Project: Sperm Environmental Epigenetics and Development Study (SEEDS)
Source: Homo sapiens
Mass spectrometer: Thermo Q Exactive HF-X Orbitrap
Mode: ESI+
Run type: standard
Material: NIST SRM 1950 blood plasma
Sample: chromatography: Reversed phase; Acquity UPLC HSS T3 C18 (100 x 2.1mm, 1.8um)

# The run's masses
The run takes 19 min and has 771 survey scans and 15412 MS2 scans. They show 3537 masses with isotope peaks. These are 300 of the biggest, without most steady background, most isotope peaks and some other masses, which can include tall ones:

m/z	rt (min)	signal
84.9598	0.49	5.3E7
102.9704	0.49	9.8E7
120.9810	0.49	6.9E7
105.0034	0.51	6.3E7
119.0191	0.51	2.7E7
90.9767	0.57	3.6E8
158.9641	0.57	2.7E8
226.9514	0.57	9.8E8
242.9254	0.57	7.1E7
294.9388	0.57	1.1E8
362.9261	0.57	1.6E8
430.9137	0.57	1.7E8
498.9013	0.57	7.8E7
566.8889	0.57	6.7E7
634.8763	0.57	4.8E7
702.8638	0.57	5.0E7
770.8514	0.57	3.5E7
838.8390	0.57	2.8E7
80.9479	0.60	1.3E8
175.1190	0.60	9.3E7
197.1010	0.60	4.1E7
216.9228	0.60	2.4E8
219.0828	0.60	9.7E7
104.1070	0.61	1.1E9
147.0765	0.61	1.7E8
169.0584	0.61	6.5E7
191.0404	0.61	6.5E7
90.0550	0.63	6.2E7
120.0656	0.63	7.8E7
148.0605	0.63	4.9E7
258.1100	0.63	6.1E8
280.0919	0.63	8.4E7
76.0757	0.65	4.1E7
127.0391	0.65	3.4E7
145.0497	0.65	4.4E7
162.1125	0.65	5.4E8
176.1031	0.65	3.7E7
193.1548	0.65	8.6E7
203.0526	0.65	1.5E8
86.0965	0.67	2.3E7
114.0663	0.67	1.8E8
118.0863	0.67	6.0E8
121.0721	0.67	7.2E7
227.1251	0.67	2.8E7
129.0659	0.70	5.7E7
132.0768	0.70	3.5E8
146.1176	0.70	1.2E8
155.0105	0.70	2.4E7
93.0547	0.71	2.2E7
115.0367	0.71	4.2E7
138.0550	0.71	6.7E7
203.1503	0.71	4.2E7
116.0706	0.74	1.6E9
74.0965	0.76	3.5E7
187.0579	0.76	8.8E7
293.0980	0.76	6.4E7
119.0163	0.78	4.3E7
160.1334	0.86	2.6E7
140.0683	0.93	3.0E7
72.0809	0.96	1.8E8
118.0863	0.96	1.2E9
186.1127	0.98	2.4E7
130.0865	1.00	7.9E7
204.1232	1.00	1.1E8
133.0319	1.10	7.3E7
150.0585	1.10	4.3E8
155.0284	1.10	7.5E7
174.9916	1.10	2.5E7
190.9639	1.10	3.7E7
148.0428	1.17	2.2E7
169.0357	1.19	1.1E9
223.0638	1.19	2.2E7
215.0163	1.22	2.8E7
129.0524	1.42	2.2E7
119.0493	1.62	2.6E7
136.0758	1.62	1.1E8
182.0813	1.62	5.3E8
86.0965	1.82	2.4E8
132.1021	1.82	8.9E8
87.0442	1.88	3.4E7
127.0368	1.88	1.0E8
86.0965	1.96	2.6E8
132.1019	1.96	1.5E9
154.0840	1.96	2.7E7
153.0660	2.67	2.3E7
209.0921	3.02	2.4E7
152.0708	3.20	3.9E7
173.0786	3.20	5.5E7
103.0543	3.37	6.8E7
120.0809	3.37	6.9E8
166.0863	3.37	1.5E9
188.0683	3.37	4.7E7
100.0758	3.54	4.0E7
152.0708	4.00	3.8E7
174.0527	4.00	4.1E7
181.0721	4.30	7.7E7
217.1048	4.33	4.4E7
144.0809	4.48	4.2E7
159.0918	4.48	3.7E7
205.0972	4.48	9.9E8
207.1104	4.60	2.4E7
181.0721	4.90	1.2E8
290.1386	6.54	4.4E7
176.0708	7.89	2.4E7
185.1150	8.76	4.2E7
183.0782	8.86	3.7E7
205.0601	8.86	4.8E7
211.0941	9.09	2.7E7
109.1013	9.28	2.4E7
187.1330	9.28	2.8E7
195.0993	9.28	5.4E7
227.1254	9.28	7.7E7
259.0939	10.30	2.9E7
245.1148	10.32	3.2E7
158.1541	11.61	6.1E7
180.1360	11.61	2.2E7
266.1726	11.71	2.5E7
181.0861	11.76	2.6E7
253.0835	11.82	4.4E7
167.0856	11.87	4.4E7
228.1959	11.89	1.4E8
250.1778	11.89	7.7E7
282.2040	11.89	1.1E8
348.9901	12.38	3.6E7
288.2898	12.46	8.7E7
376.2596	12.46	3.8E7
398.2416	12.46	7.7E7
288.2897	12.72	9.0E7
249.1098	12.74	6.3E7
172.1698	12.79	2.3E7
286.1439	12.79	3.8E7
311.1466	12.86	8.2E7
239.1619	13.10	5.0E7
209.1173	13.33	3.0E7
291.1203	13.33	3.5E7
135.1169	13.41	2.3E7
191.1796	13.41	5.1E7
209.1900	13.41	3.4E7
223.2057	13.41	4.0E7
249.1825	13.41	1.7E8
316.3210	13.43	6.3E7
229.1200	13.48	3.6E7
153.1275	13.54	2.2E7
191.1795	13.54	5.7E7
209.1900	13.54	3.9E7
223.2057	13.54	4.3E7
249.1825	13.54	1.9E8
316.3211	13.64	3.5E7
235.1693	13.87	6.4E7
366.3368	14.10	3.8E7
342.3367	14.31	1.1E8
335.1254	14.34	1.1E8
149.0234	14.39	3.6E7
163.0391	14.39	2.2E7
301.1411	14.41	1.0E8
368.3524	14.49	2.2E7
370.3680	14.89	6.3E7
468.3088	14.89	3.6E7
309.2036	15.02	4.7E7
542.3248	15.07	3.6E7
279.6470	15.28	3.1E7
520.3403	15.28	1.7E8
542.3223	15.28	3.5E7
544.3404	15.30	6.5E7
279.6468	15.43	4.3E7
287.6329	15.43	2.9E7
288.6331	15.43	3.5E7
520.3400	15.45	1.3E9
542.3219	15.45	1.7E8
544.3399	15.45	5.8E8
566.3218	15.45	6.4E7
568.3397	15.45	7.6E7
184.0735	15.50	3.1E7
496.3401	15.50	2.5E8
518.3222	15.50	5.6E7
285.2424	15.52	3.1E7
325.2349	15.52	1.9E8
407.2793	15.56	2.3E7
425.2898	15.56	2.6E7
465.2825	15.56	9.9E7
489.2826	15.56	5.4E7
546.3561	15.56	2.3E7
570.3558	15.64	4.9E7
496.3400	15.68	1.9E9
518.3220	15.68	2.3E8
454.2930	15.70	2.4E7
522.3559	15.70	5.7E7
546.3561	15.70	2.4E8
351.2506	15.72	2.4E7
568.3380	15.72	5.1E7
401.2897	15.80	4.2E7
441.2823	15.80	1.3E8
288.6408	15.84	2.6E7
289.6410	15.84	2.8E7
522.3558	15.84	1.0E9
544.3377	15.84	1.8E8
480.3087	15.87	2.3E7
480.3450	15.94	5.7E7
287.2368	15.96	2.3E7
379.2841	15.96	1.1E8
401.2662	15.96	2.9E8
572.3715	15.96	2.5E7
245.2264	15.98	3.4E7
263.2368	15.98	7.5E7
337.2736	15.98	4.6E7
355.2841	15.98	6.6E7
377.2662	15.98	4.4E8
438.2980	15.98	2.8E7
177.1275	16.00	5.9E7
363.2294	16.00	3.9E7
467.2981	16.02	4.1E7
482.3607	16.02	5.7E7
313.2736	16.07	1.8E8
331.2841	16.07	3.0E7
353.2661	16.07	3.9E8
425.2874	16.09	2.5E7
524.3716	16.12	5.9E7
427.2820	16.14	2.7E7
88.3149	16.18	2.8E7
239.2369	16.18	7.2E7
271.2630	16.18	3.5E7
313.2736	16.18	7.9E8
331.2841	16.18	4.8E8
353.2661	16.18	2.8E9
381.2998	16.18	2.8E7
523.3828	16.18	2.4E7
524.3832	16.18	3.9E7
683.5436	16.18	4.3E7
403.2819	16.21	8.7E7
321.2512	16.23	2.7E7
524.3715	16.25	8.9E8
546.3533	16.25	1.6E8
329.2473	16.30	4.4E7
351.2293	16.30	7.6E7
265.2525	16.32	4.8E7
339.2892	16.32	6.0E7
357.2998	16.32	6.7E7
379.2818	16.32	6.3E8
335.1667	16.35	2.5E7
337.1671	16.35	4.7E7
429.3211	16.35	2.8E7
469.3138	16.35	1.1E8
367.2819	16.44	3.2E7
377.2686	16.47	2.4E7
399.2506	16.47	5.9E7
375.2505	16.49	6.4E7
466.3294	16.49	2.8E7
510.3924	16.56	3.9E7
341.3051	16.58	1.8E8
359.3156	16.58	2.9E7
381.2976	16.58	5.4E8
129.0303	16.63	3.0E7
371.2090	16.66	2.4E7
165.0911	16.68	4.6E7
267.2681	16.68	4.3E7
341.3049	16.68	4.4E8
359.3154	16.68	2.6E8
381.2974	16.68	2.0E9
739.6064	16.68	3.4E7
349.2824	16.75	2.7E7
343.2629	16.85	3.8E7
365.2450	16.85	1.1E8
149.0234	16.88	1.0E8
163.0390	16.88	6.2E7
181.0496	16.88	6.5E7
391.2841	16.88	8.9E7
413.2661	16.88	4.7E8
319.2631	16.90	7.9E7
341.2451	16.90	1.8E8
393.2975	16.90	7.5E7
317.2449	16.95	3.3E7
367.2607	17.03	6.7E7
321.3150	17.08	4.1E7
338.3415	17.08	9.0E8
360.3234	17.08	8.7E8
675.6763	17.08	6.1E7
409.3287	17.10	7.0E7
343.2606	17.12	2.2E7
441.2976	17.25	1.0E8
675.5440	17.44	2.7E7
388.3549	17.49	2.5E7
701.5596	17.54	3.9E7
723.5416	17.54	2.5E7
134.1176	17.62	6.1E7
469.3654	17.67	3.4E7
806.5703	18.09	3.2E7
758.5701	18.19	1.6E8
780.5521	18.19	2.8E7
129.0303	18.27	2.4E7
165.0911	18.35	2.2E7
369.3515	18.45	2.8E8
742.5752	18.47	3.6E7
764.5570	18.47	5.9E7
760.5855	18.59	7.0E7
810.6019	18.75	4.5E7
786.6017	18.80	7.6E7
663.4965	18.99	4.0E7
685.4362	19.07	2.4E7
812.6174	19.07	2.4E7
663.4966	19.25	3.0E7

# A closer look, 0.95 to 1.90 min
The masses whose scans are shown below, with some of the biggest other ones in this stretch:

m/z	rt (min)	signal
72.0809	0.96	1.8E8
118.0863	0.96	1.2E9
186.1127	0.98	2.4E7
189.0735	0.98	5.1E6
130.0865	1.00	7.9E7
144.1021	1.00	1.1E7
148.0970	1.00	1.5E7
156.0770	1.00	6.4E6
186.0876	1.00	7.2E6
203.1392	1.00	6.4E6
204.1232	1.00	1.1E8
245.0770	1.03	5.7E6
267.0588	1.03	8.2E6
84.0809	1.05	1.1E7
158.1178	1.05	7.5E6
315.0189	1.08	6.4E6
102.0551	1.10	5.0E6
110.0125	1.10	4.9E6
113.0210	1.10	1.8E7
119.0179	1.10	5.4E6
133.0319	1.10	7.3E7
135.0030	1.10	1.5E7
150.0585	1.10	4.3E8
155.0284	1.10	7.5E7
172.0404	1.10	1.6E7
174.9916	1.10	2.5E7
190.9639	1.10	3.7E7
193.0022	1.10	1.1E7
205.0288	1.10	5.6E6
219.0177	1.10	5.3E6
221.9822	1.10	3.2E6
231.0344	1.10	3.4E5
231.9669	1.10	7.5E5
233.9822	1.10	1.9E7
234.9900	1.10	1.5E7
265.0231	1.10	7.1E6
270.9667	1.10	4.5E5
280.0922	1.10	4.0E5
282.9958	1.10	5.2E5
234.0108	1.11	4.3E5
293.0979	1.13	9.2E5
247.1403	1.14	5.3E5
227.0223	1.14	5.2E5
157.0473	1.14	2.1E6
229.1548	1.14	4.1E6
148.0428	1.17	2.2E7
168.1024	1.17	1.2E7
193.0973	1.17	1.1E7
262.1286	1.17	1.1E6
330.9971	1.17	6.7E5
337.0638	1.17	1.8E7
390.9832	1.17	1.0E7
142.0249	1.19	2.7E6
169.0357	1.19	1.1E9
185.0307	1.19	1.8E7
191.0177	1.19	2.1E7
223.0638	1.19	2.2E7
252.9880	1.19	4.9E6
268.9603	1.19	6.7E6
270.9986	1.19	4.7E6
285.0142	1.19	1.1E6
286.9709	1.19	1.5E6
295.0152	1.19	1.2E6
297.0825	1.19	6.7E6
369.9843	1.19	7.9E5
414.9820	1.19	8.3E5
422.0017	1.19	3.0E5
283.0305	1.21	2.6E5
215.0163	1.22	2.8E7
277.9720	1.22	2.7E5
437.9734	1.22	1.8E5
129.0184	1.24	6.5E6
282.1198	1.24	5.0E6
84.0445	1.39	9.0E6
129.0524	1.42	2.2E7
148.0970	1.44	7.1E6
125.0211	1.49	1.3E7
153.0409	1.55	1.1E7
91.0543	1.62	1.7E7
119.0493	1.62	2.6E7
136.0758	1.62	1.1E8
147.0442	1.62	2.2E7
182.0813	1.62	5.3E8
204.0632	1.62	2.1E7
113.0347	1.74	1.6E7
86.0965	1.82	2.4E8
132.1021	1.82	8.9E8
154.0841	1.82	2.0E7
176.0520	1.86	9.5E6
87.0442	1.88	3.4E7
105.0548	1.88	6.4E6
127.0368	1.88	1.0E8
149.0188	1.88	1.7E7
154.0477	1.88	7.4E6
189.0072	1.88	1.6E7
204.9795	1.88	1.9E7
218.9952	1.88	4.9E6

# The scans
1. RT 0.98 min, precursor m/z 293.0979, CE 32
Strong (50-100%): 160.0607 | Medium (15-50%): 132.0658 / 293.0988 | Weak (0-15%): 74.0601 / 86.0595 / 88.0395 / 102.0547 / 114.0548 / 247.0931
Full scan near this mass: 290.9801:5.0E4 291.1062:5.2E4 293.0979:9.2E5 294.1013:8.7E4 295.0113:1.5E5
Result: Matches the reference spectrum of EDTA. Formula C10H16N2O8, ion [M+H]+, structure O=C(O)CN(CCN(CC(=O)O)CC(=O)O)CC(=O)O. (Carboxylic acids and derivatives).
Annotated peaks:
- 74.0601 = C3H8NO+
- 86.0595 = C4H8NO+
- 88.0395 = C3H6NO2+
- 102.0547 = C4H8NO2+
- 114.0548 = C5H8NO2+
- 132.0658 = C5H10NO3+
- 160.0607 = C6H10NO4+ from *CCN(CC(=O)O)CC(=O)O
- 247.0931 = C9H15N2O6+ (loss of CH2O2)
- 293.0988 = C10H17N2O8+ precursor

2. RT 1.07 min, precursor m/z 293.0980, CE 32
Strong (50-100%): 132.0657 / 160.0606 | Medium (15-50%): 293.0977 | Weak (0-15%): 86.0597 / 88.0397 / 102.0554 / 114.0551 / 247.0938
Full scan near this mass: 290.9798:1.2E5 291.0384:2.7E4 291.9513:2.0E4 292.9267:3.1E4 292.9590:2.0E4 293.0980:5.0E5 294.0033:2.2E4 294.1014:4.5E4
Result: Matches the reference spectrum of EDTA. Formula C10H16N2O8, ion [M+H]+, structure O=C(O)CN(CCN(CC(=O)O)CC(=O)O)CC(=O)O. Belongs to Organic acids and derivatives > Carboxylic acids and derivatives.
Annotated peaks:
- 86.0597 = C4H8NO+
- 88.0397 = C3H6NO2+
- 102.0554 = C4H8NO2+
- 114.0551 = C5H8NO2+
- 132.0657 = C5H10NO3+
- 160.0606 = C6H10NO4+ from *CCN(CC(=O)O)CC(=O)O
- 293.0977 = C10H17N2O8+ precursor

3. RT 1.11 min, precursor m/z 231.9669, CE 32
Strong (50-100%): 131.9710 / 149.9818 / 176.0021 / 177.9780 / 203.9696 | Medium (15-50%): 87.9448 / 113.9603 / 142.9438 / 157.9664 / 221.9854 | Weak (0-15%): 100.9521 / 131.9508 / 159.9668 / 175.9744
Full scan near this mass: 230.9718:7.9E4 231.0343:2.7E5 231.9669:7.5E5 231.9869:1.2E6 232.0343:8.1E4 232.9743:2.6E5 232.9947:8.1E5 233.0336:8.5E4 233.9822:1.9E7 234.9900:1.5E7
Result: Likely inorganic or metal-containing ion. Confidence 0.80. The spectrum may be mixed.

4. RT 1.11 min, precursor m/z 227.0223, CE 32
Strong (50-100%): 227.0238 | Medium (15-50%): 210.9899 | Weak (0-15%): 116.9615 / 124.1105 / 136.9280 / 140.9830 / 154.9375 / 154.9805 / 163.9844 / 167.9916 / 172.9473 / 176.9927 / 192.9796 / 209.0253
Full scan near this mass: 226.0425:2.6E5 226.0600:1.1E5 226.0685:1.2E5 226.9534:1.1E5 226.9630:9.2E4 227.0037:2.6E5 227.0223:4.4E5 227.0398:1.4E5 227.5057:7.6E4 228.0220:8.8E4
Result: Likely inorganic or metal-containing ion. Confidence 0.80. The spectrum may be mixed.

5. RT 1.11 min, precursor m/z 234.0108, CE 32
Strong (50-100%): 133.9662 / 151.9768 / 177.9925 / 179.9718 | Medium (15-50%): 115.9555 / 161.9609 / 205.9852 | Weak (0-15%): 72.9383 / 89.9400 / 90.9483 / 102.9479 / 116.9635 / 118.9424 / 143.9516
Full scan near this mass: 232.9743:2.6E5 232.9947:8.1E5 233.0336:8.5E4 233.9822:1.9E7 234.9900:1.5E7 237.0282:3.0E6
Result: Likely inorganic or metal-containing ion. Confidence 0.80. The spectrum may be mixed.

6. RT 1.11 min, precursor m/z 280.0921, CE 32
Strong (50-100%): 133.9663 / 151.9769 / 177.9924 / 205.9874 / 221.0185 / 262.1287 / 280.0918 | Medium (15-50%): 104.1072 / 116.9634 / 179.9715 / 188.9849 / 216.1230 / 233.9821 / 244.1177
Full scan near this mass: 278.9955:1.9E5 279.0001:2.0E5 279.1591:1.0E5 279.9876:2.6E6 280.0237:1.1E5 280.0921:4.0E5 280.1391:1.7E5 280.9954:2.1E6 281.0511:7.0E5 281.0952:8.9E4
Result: Tentative composition C8H20NNaO6P+. The call may need more than this one scan. Much of the strong signal is not assigned to this ion. The spectrum may be mixed.

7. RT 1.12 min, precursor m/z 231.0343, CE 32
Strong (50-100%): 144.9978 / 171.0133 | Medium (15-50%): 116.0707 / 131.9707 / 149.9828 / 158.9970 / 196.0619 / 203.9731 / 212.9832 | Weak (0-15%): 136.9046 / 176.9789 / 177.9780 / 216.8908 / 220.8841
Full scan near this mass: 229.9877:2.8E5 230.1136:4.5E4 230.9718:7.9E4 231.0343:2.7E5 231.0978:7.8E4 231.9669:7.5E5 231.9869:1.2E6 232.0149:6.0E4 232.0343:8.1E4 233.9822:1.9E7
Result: Losses from the precursor: C2H4O2 to 171.0133. No formula scored well. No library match.

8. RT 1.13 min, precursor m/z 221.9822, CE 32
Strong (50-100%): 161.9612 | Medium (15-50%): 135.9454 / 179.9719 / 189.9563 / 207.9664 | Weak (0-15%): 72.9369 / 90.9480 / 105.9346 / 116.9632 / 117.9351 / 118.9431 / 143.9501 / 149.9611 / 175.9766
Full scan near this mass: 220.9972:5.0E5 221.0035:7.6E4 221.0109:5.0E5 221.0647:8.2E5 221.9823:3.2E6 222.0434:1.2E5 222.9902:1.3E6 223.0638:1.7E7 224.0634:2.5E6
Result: Likely inorganic or metal-containing ion. Confidence 0.80.

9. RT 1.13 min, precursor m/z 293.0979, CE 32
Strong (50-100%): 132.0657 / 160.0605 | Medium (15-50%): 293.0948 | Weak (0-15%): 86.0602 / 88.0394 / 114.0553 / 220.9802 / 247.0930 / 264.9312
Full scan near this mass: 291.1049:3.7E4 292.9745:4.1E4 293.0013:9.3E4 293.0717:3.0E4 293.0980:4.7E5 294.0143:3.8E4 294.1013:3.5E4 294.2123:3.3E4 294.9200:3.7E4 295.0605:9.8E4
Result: C10H16N2O8, seen as [M+H]+. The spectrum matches EDTA, O=C(O)CN(CCN(CC(=O)O)CC(=O)O)CC(=O)O (MSI level 2). (Organic acids and derivatives / Carboxylic acids and derivatives).
Annotated peaks:
- 86.0602 = C4H8NO+
- 88.0394 = C3H6NO2+
- 114.0553 = C5H8NO2+
- 132.0657 = C5H10NO3+
- 160.0605 = C6H10NO4+ from *CCN(CC(=O)O)CC(=O)O
- 247.0930 = C9H15N2O6+ (loss of CH2O2)
- 293.0948 = C10H17N2O8+ precursor

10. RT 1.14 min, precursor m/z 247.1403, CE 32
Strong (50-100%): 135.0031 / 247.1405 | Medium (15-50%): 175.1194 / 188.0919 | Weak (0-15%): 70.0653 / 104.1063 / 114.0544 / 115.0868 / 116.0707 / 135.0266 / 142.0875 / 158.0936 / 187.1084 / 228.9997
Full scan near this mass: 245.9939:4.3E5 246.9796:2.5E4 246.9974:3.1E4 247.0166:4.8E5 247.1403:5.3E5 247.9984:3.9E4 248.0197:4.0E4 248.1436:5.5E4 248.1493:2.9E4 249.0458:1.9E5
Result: Ion C9H19N4O4+, likely [M+H]+ of C9H18N4O4; structure open. The spectrum may be mixed.

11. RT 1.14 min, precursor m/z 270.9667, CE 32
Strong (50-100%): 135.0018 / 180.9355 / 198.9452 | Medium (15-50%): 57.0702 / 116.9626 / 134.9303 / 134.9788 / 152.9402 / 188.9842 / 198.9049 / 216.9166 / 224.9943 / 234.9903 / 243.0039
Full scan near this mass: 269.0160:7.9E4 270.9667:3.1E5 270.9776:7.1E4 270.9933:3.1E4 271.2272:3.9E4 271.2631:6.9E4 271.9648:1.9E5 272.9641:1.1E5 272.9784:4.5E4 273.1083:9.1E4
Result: Likely inorganic or metal-containing ion. Confidence 0.80.

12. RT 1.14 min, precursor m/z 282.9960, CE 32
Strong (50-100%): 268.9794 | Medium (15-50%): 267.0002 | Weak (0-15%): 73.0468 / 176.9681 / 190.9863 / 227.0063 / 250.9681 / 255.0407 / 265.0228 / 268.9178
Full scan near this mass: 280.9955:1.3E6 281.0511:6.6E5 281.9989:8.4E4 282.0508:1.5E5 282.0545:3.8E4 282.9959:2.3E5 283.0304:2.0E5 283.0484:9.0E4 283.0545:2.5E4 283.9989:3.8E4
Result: Likely inorganic or metal-containing ion. Confidence 0.80. The spectrum may be mixed.

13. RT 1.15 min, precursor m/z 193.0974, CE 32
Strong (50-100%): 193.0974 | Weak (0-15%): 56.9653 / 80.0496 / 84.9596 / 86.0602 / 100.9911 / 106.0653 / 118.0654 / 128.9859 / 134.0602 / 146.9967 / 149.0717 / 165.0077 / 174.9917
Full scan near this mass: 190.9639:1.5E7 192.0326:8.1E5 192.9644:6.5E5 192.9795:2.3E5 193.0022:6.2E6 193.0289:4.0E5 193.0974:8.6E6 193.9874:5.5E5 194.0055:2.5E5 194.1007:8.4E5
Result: Tentatively 3-Hydroxycotinine, CN1C(=O)C(O)CC1c1cccnc1 (C10H12N2O2, [M+H]+). The spectrum may be mixed.

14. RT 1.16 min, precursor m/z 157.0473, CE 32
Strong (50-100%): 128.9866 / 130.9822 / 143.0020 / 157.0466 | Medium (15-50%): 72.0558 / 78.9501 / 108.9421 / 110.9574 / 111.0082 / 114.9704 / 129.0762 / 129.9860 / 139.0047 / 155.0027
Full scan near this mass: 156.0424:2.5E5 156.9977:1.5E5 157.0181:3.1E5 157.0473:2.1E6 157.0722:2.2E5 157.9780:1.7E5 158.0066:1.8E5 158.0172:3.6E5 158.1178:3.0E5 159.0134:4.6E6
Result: Low-mass fragments fit 111.0082 C5H3O3+. No formula scored well. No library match.

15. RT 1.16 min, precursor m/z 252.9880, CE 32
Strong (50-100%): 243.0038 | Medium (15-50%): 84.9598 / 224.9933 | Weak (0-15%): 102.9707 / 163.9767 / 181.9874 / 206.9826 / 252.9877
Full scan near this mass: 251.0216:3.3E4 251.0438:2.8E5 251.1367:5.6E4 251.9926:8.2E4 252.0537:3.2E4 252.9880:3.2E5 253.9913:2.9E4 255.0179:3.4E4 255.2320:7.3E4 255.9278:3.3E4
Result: Reads as calcium adduct ion (CaC6H5N4O5+). Confidence 0.62.

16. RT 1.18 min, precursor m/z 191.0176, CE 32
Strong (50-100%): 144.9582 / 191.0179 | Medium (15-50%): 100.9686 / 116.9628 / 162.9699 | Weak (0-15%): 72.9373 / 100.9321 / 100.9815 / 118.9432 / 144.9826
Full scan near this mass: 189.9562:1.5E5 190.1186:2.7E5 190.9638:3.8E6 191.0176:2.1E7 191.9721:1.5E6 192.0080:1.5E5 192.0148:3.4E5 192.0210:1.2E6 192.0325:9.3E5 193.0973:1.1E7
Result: The ion is C5H4N4NaO3+. This ion alone may not settle the call. Much of the strong signal is not assigned to this ion.

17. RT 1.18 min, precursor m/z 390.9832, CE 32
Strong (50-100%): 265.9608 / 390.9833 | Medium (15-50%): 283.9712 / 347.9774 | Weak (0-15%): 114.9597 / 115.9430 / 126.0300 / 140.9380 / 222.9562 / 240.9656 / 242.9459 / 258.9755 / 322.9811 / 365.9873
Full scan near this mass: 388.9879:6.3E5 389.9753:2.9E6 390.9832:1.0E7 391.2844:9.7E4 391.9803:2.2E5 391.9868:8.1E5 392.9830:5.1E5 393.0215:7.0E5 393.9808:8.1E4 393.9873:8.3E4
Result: Likely inorganic or metal-containing ion. Confidence 0.80.

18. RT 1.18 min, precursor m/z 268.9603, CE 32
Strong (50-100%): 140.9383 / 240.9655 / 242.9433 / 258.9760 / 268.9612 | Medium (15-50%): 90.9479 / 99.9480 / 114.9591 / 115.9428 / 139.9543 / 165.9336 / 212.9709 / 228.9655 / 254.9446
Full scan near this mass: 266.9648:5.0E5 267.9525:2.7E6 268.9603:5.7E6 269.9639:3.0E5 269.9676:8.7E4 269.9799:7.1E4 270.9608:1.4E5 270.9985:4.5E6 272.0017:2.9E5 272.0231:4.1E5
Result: Likely inorganic or metal-containing ion. Confidence 0.80.

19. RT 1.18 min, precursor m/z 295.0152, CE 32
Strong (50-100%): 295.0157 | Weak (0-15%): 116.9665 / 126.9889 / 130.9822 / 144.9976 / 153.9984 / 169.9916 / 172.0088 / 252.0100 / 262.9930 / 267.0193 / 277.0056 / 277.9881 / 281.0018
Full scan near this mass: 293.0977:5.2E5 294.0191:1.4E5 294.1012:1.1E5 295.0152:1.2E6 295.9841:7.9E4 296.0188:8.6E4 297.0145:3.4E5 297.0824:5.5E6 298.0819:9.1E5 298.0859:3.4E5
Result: Losses from the precursor: NH3 to 277.9881, H2O to 277.0056, CO to 267.0193, HNCO to 252.0100. No formula scored well. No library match.

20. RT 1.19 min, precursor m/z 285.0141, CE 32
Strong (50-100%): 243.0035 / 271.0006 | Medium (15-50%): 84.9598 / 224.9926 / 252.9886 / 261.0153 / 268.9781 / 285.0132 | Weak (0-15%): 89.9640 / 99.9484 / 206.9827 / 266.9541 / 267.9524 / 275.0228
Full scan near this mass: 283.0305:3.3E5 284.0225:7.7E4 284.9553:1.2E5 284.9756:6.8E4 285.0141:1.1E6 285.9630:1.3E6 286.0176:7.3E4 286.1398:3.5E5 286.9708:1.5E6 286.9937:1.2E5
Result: Losses from the precursor: CH4O to 252.9886, C2H2O to 243.0035, C2H4O2 to 224.9926. No formula scored well. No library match.

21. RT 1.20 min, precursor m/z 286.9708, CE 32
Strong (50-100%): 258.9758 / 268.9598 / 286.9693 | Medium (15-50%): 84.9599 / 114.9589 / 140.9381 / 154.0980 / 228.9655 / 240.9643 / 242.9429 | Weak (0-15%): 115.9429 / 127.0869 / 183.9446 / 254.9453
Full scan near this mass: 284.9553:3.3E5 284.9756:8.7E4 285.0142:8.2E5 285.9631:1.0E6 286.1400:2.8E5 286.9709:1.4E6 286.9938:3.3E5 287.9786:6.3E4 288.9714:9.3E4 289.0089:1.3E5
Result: Likely inorganic or metal-containing ion. Confidence 0.80.

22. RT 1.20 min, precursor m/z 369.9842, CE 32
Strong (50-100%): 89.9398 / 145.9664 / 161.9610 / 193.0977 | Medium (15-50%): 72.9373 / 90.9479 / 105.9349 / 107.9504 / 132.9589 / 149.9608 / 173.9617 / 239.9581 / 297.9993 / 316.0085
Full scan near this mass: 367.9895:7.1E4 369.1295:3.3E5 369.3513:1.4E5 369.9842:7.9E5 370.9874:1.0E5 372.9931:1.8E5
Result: Likely inorganic or metal-containing ion. Confidence 0.80.

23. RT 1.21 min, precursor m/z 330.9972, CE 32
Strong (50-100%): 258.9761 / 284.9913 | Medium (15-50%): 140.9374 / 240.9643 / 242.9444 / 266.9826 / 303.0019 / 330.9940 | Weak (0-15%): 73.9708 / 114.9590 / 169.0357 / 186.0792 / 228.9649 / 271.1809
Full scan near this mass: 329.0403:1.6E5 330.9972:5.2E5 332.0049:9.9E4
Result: Likely inorganic or metal-containing ion. Confidence 0.80.

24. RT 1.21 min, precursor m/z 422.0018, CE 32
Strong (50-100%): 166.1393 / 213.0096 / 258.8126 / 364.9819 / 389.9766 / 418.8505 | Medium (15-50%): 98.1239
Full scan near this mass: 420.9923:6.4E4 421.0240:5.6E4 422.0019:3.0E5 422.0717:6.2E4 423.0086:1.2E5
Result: Likely inorganic or metal-containing ion. Confidence 0.65.

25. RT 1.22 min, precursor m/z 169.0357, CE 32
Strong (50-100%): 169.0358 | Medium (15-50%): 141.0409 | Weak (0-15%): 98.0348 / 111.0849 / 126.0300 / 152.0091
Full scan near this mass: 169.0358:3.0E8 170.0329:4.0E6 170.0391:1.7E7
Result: Appears at about the same time as scan 16, and together they fit one molecule, C5H4N4O3, as [M+Na]+ there and [M+H]+ here. The ion is then C5H5N4O3+.
Annotated peaks:
- 98.0348 = C3H4N3O+ (loss of C2HNO2)
- 126.0300 = C4H4N3O2+ (loss of HNCO)
- 141.0409 = C4H5N4O2+ (loss of CO)
- 169.0358 = C5H5N4O3+ precursor

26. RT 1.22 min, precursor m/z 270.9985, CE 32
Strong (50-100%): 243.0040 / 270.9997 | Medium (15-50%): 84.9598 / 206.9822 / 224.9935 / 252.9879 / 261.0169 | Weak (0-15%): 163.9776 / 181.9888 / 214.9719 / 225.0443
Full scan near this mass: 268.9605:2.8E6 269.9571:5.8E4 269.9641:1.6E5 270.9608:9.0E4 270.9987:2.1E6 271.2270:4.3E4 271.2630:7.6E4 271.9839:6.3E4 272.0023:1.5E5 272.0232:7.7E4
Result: Reads as calcium adduct ion (CaC6H7N4O6+). Confidence 0.55.

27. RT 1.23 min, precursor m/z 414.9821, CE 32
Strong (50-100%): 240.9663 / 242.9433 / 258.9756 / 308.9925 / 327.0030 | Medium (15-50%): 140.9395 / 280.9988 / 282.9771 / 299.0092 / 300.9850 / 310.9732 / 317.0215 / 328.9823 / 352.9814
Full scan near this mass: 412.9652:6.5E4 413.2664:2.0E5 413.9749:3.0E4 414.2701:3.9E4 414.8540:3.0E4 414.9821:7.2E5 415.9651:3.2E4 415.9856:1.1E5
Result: Likely inorganic or metal-containing ion. Confidence 0.80.

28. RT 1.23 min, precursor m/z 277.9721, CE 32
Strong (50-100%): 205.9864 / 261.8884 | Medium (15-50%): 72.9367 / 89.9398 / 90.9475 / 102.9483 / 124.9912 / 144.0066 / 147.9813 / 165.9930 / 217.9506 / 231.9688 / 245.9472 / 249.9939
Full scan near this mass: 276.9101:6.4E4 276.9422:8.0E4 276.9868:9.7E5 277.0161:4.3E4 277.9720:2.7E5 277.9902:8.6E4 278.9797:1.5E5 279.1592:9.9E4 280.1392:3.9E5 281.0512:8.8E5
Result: Likely inorganic or metal-containing ion. Confidence 0.80.

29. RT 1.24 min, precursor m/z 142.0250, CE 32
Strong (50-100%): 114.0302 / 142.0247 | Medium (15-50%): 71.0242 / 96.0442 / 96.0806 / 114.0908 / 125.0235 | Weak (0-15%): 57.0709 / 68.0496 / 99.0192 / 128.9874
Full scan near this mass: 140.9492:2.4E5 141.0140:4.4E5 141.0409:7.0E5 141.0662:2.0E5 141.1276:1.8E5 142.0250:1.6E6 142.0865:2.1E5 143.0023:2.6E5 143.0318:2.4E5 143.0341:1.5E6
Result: Ion C4H4N3O3+, likely [M+H]+ of C4H3N3O3; structure open. Confidence 0.73.
Ranked candidates for C4H3N3O3 [M+H]+:
- 4,6-dioxo-1H-1,3,5-triazine-2-carbaldehyde, O=Cc1nc(=O)[nH]c(=O)[nH]1, p=14%
- NC1=NC(=O)NC(=O)C1=O (in silico), p=7%
- 5-imino-1,3-diazinane-2,4,6-trione, N=C1C(=O)NC(=O)NC1=O, p=4%
- 5-nitroso-1H-pyrimidine-2,4-dione, O=Nc1c[nH]c(=O)[nH]c1=O, p=3%
- none of these, p=72%
Annotated peaks:
- 71.0242 = C2H3N2O+ (loss of C2HNO2)
- 99.0192 = C3H3N2O2+ (loss of HNCO)
- 114.0302 = C3H4N3O2+ (loss of CO)
- 142.0247 = C4H4N3O3+ precursor

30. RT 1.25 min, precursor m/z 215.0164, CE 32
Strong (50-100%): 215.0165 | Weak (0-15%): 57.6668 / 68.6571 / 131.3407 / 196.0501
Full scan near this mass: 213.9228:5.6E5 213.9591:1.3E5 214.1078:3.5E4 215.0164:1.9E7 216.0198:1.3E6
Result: The ion is C6H8NaO7+. This scan alone may not settle the call.

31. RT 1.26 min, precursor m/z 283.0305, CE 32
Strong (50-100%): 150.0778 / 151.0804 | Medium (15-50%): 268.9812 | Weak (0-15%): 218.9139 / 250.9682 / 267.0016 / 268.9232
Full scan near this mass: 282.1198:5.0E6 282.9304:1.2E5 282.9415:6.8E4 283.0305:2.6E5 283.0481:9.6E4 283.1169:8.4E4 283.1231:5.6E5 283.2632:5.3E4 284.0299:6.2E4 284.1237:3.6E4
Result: Likely inorganic or metal-containing ion. This scan alone may not settle the call. Confidence 0.78. The spectrum may be mixed.

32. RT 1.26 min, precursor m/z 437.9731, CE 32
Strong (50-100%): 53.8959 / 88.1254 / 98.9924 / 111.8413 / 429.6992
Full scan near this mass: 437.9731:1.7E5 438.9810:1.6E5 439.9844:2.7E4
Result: Likely inorganic or metal-containing ion. Confidence 0.65.

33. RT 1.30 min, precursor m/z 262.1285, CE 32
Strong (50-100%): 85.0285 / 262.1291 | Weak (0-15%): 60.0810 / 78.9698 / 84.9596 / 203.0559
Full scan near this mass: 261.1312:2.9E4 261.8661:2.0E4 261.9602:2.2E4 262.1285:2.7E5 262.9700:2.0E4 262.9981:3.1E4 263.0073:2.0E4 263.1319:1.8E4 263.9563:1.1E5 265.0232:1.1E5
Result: Fragments are those of a acylcarnitine. Mass fits CAR 4:1;O2, C11H19NO6, as [M+H]+.
Annotated peaks:
- 60.0810 = C3H10N+
- 85.0285 = C4H5O2+
- 203.0559 = C8H11O6+ (loss of C3H9N)
- 262.1291 = C11H20NO6+ precursor

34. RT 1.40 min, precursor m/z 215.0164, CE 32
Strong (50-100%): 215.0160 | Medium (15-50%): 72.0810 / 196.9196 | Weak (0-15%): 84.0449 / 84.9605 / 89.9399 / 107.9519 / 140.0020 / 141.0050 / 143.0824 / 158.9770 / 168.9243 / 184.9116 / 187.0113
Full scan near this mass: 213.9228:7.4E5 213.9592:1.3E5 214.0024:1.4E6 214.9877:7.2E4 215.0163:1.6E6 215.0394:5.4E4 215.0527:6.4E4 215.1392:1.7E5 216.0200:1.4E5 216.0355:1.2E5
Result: Tentative composition C6H8NaO7+. This ion alone may not settle the call.

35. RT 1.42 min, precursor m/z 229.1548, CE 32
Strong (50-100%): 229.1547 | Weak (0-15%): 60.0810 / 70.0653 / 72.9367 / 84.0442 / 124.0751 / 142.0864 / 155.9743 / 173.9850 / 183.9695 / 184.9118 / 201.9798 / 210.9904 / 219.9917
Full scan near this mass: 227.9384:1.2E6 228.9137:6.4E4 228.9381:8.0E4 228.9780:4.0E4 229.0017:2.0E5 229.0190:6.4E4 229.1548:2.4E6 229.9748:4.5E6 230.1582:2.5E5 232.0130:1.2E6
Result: Tentative composition C11H21N2O3+.

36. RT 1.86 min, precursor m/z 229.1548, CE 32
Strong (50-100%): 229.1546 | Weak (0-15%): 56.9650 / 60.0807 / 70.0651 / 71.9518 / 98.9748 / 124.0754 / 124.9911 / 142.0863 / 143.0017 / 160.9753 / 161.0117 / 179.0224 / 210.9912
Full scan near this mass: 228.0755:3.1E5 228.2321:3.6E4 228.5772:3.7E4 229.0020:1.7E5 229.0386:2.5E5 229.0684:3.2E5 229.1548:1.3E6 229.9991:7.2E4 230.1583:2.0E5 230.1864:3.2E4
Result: Tentative composition C11H21N2O3+.

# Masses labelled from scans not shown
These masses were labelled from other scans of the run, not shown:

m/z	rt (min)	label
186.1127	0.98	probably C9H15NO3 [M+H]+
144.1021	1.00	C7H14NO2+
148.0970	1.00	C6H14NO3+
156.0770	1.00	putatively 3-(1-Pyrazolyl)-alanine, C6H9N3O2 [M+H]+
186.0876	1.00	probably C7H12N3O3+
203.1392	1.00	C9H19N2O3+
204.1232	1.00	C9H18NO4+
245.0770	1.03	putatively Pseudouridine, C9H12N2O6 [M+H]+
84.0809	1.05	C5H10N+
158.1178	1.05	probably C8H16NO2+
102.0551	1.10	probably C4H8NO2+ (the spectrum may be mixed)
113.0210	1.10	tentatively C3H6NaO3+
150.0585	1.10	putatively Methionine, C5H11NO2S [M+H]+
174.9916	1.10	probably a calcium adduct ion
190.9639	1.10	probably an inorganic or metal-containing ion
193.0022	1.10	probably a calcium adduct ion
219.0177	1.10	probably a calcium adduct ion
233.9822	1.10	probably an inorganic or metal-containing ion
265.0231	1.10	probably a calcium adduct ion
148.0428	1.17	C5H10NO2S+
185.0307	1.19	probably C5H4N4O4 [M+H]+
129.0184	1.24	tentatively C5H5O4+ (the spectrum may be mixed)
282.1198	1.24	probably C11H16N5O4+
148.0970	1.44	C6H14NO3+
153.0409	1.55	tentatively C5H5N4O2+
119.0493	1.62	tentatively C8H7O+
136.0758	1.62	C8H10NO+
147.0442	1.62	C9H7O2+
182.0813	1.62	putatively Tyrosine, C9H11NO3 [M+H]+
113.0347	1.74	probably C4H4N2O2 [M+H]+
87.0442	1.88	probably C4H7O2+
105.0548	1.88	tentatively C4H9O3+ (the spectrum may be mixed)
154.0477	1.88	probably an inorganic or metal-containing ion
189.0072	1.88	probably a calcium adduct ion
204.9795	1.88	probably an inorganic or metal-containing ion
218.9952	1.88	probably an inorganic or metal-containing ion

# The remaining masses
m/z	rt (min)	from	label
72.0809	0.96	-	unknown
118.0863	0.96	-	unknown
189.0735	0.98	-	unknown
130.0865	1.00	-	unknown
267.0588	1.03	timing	probably [M+Na]+ of the molecule that gives 245.0770 (putatively Pseudouridine)
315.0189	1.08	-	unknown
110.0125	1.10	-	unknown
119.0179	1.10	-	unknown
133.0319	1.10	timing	probably [M+H-NH3]+ of the molecule that gives 150.0585 (putatively Methionine)
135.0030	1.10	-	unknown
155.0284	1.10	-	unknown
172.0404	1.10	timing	probably [M+Na]+ of the molecule that gives 150.0585 (putatively Methionine)
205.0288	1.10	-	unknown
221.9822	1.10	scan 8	probably an inorganic or metal-containing ion
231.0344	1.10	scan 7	unknown
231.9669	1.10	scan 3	probably an inorganic or metal-containing ion
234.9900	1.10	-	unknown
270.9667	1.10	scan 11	probably an inorganic or metal-containing ion
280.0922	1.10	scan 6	tentatively C8H20NNaO6P+ (the spectrum may be mixed)
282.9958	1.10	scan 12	probably an inorganic or metal-containing ion
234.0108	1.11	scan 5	probably an inorganic or metal-containing ion
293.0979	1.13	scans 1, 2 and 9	putatively EDTA, C10H16N2O8 [M+H]+, usually a lab contaminant
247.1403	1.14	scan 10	probably C9H18N4O4 [M+H]+ (the spectrum may be mixed)
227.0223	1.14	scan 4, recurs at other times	probably an inorganic or metal-containing ion (perhaps background, or a peak's tail)
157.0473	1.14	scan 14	unknown
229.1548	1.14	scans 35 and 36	tentatively C11H21N2O3+
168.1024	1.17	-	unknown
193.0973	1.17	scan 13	tentatively 3-Hydroxycotinine, C10H12N2O2 [M+H]+ (the spectrum may be mixed)
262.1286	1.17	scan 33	CAR 4:1;O2, C11H19NO6 [M+H]+
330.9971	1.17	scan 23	probably an inorganic or metal-containing ion
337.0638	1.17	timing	probably [2M+H]+ of the molecule that gives 169.0357 (C5H4N4O3)
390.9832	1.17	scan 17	probably an inorganic or metal-containing ion
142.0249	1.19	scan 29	probably C4H3N3O3 [M+H]+
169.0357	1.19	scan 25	C5H5N4O3+, which with 191.0177 and 337.0638 fits [M+H]+ of C5H4N4O3
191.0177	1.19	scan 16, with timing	probably [M+Na]+ of the molecule that gives 169.0357 (C5H4N4O3)
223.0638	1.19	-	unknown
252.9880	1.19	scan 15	probably a calcium adduct ion
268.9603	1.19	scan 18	probably an inorganic or metal-containing ion
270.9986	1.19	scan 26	probably a calcium adduct ion
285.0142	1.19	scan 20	unknown
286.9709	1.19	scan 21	probably an inorganic or metal-containing ion
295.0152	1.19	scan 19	unknown
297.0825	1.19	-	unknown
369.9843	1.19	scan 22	probably an inorganic or metal-containing ion
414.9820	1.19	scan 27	probably an inorganic or metal-containing ion
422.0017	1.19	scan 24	probably an inorganic or metal-containing ion
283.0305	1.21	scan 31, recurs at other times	probably an inorganic or metal-containing ion (perhaps background, or a peak's tail)
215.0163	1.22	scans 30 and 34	probably C6H8NaO7+
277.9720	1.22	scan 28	probably an inorganic or metal-containing ion
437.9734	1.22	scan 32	probably an inorganic or metal-containing ion
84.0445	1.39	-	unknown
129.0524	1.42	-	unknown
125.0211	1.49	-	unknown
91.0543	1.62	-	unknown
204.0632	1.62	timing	probably [M+Na]+ of the molecule that gives 182.0813 (putatively Tyrosine)
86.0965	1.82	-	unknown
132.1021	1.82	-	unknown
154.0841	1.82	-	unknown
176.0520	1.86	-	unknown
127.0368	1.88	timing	probably [M+Na]+ of the molecule that gives 105.0548 (tentatively C4H8O3)
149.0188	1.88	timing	probably [M+2Na-H]+ of the molecule that gives 105.0548 (tentatively C4H8O3)

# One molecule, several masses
- At 1.03 min, 2 masses probably come from one molecule, putatively Pseudouridine (C9H12N2O6): 245.0770 [M+H]+ and 267.0588 [M+Na]+.
- At 1.10 min, 3 masses probably come from one molecule, putatively Methionine (C5H11NO2S): 150.0585 [M+H]+, 172.0404 [M+Na]+ and 133.0319 [M+H-NH3]+.
- At 1.19 min, 3 masses probably come from one molecule, C5H4N4O3: 169.0357 [M+H]+, 191.0177 [M+Na]+ and 337.0638 [2M+H]+.
- At 1.62 min, 2 masses probably come from one molecule, putatively Tyrosine (C9H11NO3): 182.0813 [M+H]+ and 204.0632 [M+Na]+.
- At 1.88 min, 3 masses probably come from one molecule, C4H8O3: 105.0548 [M+H]+, 127.0368 [M+Na]+ and 149.0188 [M+2Na-H]+.